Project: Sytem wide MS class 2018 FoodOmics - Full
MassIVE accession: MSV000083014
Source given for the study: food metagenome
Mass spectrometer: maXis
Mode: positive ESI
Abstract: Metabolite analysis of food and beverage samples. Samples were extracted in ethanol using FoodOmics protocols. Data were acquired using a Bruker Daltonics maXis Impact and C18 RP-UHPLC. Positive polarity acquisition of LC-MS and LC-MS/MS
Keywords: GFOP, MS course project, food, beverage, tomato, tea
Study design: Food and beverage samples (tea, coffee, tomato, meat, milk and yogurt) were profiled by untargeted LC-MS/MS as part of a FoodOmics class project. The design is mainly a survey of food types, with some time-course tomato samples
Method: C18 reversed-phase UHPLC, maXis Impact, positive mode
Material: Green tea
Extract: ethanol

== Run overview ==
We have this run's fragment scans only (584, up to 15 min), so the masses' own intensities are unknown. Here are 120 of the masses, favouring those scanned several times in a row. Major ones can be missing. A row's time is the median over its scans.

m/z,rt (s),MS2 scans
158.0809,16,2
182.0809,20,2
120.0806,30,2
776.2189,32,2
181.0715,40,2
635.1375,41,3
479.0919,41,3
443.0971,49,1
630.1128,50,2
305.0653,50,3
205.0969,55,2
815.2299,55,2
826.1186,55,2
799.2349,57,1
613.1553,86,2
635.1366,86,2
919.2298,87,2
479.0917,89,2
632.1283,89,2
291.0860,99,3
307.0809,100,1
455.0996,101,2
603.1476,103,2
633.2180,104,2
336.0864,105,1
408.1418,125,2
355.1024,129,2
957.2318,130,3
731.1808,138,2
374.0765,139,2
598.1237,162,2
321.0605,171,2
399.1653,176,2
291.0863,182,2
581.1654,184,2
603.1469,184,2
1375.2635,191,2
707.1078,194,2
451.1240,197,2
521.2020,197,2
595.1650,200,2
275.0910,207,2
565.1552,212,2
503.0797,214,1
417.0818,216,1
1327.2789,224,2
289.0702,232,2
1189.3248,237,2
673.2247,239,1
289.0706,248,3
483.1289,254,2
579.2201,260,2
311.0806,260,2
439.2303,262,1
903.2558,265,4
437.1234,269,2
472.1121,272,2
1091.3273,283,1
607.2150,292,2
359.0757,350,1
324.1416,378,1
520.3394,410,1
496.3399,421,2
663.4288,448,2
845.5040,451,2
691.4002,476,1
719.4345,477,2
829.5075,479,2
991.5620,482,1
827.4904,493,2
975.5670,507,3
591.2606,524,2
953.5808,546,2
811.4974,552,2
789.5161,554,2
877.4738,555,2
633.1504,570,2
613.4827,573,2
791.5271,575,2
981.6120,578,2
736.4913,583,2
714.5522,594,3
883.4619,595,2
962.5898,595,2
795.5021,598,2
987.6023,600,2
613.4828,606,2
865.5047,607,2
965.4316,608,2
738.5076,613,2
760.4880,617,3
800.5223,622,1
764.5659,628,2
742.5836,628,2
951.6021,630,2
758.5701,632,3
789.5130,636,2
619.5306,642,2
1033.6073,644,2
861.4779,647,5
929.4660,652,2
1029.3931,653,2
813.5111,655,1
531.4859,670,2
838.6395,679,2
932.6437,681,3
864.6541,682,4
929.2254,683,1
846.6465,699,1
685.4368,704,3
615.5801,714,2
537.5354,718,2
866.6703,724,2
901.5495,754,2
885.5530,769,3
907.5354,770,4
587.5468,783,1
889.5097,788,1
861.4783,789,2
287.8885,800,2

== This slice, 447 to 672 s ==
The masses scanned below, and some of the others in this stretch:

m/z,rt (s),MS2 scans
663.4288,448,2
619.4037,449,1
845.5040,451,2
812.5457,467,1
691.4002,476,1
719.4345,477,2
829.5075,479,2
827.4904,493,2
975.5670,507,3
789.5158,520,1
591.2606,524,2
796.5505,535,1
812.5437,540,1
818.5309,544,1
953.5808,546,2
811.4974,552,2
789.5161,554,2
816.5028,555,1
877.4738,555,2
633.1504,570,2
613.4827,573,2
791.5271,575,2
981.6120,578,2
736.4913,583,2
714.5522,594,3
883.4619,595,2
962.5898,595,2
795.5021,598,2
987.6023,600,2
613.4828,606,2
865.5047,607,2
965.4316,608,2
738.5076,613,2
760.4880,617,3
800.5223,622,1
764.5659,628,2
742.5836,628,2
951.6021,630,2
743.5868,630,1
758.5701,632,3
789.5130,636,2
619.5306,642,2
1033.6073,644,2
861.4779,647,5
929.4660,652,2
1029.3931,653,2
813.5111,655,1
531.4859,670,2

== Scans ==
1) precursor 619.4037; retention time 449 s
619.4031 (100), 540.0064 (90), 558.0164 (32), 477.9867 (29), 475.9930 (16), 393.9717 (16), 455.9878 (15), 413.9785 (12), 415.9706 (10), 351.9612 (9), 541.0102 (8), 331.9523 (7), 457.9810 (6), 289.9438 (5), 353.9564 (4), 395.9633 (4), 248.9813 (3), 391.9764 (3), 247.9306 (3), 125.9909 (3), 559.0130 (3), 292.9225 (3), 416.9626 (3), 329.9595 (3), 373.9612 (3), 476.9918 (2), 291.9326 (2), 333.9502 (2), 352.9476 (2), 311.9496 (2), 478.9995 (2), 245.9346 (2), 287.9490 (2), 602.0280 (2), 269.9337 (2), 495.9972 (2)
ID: Best ion formula, uncertain: C30H60NaO11+. Much of the strong signal is not assigned to this ion.

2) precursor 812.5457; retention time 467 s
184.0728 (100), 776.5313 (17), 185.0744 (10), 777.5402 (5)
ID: Best ion formula, uncertain: C44H79NO10P+. This scan alone may not settle the call. (p = 0.80).
Peaks: 184.0728: C5H15NO4P+

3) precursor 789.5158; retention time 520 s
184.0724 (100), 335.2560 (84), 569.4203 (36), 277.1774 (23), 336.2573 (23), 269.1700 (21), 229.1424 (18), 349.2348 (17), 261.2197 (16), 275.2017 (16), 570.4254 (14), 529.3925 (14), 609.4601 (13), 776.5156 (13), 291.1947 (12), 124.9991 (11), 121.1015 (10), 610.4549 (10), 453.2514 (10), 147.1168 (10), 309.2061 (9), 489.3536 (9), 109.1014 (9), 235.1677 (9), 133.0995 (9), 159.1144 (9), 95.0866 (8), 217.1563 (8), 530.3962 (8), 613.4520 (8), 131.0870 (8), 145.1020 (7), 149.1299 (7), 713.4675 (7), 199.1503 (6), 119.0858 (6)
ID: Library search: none. No confident formula. Small ions: 147.1168 C11H15+, 121.1015 C9H13+, 119.0858 C9H11+, 109.1014 C8H13+.

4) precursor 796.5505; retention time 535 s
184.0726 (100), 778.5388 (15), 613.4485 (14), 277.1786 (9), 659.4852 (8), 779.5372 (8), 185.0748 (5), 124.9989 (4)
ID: Likely the lipid PC 36:5;O (C44H78NO9P, [M+H]+). (p = 0.86).
Peaks: 184.0726: C5H15NO4P+; 277.1786: C17H25O3+; 613.4485: C41H59NO3+•; 778.5388: C44H77NO8P+

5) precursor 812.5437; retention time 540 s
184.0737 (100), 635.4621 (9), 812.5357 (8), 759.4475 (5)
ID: Likely the lipid PC 36:5;O2 (C44H78NO10P, [M+H]+). (p = 0.82).
Peaks: 184.0737: C5H15NO4P+; 635.4621: C34H68O8P+; 812.5357: C44H79NO10P+ precursor

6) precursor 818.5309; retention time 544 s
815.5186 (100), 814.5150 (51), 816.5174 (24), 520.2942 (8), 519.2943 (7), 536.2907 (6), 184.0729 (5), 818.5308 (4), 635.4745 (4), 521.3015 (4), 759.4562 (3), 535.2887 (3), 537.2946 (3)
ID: Best ion formula, uncertain: C44H78NNaO9P+. This ion alone may not settle the call. Much of the strong signal is not assigned to this ion.

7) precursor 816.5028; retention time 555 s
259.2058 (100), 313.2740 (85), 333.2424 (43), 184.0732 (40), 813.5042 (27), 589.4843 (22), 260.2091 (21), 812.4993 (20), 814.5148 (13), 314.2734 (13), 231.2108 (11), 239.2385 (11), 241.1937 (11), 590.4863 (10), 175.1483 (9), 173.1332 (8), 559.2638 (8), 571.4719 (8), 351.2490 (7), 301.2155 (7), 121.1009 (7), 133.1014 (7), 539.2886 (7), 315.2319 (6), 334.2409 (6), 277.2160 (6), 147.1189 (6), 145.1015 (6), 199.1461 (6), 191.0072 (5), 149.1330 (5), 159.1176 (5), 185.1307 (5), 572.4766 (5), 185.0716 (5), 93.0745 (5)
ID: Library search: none. No confident formula. Small ions: 145.1015 C11H13+, 133.1014 C10H13+, 121.1009 C9H13+.

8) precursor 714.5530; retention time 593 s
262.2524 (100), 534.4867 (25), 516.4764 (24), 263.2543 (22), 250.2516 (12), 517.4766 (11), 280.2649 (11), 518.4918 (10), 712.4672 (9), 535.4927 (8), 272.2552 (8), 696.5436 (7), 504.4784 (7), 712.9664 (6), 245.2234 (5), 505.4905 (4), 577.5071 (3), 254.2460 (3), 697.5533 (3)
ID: A weak lead: HexCer 34:2;O3, C40H75NO9, [M+H]+. (p = 0.52).
Peaks: 250.2516: C17H32N+; 262.2524: C18H32N+; 504.4784: C33H62NO2+; 516.4764: C34H62NO2+; 517.4766: C38H61+; 518.4918: C34H64NO2+; 534.4867: C34H64NO3+

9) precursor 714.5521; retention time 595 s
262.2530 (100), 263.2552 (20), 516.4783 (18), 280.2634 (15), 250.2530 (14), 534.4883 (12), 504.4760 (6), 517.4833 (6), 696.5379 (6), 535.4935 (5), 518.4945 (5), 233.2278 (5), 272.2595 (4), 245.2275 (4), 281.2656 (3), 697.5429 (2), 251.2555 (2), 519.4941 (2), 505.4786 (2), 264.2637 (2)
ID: A weak lead: HexCer 34:2;O3, C40H75NO9, [M+H]+. (p = 0.53).
Peaks: 250.2530: C17H32N+; 262.2530: C18H32N+; 280.2634: C18H34NO+; 504.4760: C33H62NO2+; 516.4783: C34H62NO2+; 518.4945: C34H64NO2+; 534.4883: C34H64NO3+; 696.5379: C40H74NO8+

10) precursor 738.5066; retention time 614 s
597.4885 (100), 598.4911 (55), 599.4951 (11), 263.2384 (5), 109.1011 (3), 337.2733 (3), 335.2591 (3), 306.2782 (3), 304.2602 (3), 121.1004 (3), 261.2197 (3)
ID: PE 36:5, C41H72NO8P, [M+H]+; phosphatidylethanolamine by its class-specific fragments.
Peaks: 597.4885: C39H65O4+

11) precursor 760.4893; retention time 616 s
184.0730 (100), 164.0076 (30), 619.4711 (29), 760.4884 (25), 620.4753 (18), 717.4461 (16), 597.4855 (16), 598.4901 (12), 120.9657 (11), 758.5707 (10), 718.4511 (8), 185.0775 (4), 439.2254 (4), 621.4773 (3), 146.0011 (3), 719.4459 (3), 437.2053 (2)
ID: Appears at about the same time as scan 10, and the two masses fit one molecule, C41H72NO8P, as [M+H]+ there and [M+Na]+ here. So this ion is probably C41H72NNaO8P+.
Peaks: 164.0076: C2H8NNaO4P+; 620.4753: C35H68NNaO4P+; 717.4461: C39H67NaO8P+; 760.4884: C41H72NNaO8P+ precursor

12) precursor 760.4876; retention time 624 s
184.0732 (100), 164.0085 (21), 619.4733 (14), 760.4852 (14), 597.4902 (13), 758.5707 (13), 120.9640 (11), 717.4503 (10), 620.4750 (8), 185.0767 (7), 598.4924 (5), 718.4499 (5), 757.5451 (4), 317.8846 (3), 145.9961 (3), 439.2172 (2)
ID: Elutes with scan 10, and together they fit one molecule, C41H72NO8P, as [M+H]+ there and [M+Na]+ here. The ion is then C41H72NNaO8P+.
Peaks: 164.0085: C2H8NNaO4P+; 619.4733: C37H66NO4P+•; 620.4750: C35H68NNaO4P+; 760.4852: C41H72NNaO8P+ precursor

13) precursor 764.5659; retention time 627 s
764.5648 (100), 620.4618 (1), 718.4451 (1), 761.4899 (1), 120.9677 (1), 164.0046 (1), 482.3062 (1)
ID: The ion is C42H79NNaO9+. This ion alone may not settle the call.

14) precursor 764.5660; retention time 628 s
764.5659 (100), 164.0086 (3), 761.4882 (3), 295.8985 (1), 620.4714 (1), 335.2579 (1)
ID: Lipid HexCer 36:2;O3 (C42H79NO9, [M+Na]+); chains and positions are not fixed. This ion alone may not settle the call. (p = 0.90).
Peaks: 164.0086: C6H5NaO4+•; 335.2579: C21H35O3+; 620.4714: C33H66NO9+; 764.5659: C42H79NNaO9+ precursor

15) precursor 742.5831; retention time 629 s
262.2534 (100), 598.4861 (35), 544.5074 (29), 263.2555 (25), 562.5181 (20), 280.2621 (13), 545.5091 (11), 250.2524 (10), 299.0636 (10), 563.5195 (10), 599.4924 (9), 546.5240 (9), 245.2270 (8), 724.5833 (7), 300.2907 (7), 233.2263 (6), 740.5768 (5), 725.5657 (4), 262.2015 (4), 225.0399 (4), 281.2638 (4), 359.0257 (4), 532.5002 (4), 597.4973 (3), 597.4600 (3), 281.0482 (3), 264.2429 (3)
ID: Appears at about the same time as scan 14, and together they fit one molecule, C42H79NO9, as [M+Na]+ there and [M+H]+ here. That would make the ion C42H80NO9+.
Peaks: 225.0399: C10H9O6+; 233.2263: C17H29+; 245.2270: C18H29+; 250.2524: C17H32N+; 262.2015: C13H28NO4+; 262.2534: C18H32N+; 280.2621: C18H34NO+; 544.5074: C36H66NO2+; 546.5240: C36H68NO2+; 562.5181: C36H68NO3+

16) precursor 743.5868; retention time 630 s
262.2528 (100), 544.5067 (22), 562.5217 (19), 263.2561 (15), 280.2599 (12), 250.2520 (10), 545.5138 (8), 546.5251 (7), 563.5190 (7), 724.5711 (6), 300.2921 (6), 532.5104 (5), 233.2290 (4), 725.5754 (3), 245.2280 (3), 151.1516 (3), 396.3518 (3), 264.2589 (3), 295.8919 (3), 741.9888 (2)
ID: Likely the lipid HexCer 36:2;O3 (C42H79NO9, [M+H]+). The selected precursor is its M+1 isotope peak. (p = 0.81)

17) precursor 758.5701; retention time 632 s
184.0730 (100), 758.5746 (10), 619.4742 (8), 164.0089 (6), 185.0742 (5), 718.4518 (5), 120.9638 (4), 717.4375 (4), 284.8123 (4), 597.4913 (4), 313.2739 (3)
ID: Level 3: PC 34:2 | C42H80NO8P | [M+H]+.
Peaks: 184.0730: C5H15NO4P+; 758.5746: C42H81NO8P+ precursor

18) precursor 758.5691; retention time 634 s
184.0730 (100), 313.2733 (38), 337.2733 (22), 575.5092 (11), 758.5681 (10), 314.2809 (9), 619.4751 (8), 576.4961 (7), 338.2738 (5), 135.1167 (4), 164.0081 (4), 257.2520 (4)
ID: Fragments are those of a phosphatidylcholine. Mass fits PC 34:2, C42H80NO8P, as [M+H]+.
Peaks: 135.1167: C10H15+; 184.0730: C5H15NO4P+; 313.2733: C19H37O3+; 337.2733: C21H37O3+; 576.4961: C36H66NO4+; 758.5681: C42H81NO8P+ precursor

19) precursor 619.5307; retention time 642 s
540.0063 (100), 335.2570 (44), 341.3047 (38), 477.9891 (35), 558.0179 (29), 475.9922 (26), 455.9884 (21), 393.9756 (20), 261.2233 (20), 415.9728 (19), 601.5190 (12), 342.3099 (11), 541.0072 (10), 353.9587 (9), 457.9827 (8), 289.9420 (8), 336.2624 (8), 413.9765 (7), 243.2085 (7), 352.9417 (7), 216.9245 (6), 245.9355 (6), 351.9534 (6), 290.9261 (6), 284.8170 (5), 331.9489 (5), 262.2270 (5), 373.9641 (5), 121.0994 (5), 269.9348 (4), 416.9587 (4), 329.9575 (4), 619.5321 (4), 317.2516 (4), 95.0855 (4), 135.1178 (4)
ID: The ion is C39H71O5+. Much of the strong signal is not assigned to this ion.

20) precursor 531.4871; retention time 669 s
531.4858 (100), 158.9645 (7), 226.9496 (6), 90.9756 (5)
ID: Best ion formula, uncertain: C32H64N2NaO2+. This ion alone may not settle the call.

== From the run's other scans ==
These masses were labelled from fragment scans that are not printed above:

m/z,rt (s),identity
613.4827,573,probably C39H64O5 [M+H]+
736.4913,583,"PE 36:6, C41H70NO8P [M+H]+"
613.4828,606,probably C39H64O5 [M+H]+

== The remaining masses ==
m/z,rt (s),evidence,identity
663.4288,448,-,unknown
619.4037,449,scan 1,tentatively C30H60NaO11+ (the spectrum may be mixed)
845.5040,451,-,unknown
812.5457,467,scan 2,tentatively C44H79NO10P+
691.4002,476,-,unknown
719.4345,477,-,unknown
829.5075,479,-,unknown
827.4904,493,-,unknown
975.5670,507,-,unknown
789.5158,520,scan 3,unknown
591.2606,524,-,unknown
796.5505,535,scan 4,"likely PC 36:5;O, C44H78NO9P [M+H]+"
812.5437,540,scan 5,"likely PC 36:5;O2, C44H78NO10P [M+H]+"
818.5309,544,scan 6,tentatively C44H78NNaO9P+ (the spectrum may be mixed)
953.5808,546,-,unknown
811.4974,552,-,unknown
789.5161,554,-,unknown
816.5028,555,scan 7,unknown
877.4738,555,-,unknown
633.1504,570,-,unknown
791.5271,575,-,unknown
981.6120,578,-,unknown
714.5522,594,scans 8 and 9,"tentatively HexCer 34:2;O3, C40H75NO9 [M+H]+"
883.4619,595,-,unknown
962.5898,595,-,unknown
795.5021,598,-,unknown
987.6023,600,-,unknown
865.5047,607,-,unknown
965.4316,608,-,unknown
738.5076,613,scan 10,"PE 36:5, C41H72NO8P [M+H]+"
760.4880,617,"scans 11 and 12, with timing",probably [M+Na]+ of the molecule that gives 738.5076 (PE 36:5)
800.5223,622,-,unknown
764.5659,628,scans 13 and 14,"likely HexCer 36:2;O3, C42H79NO9 [M+Na]+"
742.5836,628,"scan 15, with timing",probably [M+H]+ of the molecule that gives 764.5659 (likely HexCer 36:2;O3)
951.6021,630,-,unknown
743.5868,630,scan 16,perhaps an isotope peak of C42H80NO9+
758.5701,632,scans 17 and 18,"PC 34:2, C42H80NO8P [M+H]+"
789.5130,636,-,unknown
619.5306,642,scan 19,probably C39H71O5+ (the spectrum may be mixed)
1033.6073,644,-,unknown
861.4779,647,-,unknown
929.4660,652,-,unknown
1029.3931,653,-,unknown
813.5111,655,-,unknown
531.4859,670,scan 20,tentatively C32H64N2NaO2+

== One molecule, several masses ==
- At 613 s, 2 masses probably come from one molecule, PE 36:5 (C41H72NO8P): 738.5076 [M+H]+ and 760.4880 [M+Na]+.
- At 628 s, 2 masses probably come from one molecule, likely HexCer 36:2;O3 (C42H79NO9): 764.5659 [M+Na]+ and 742.5836 [M+H]+.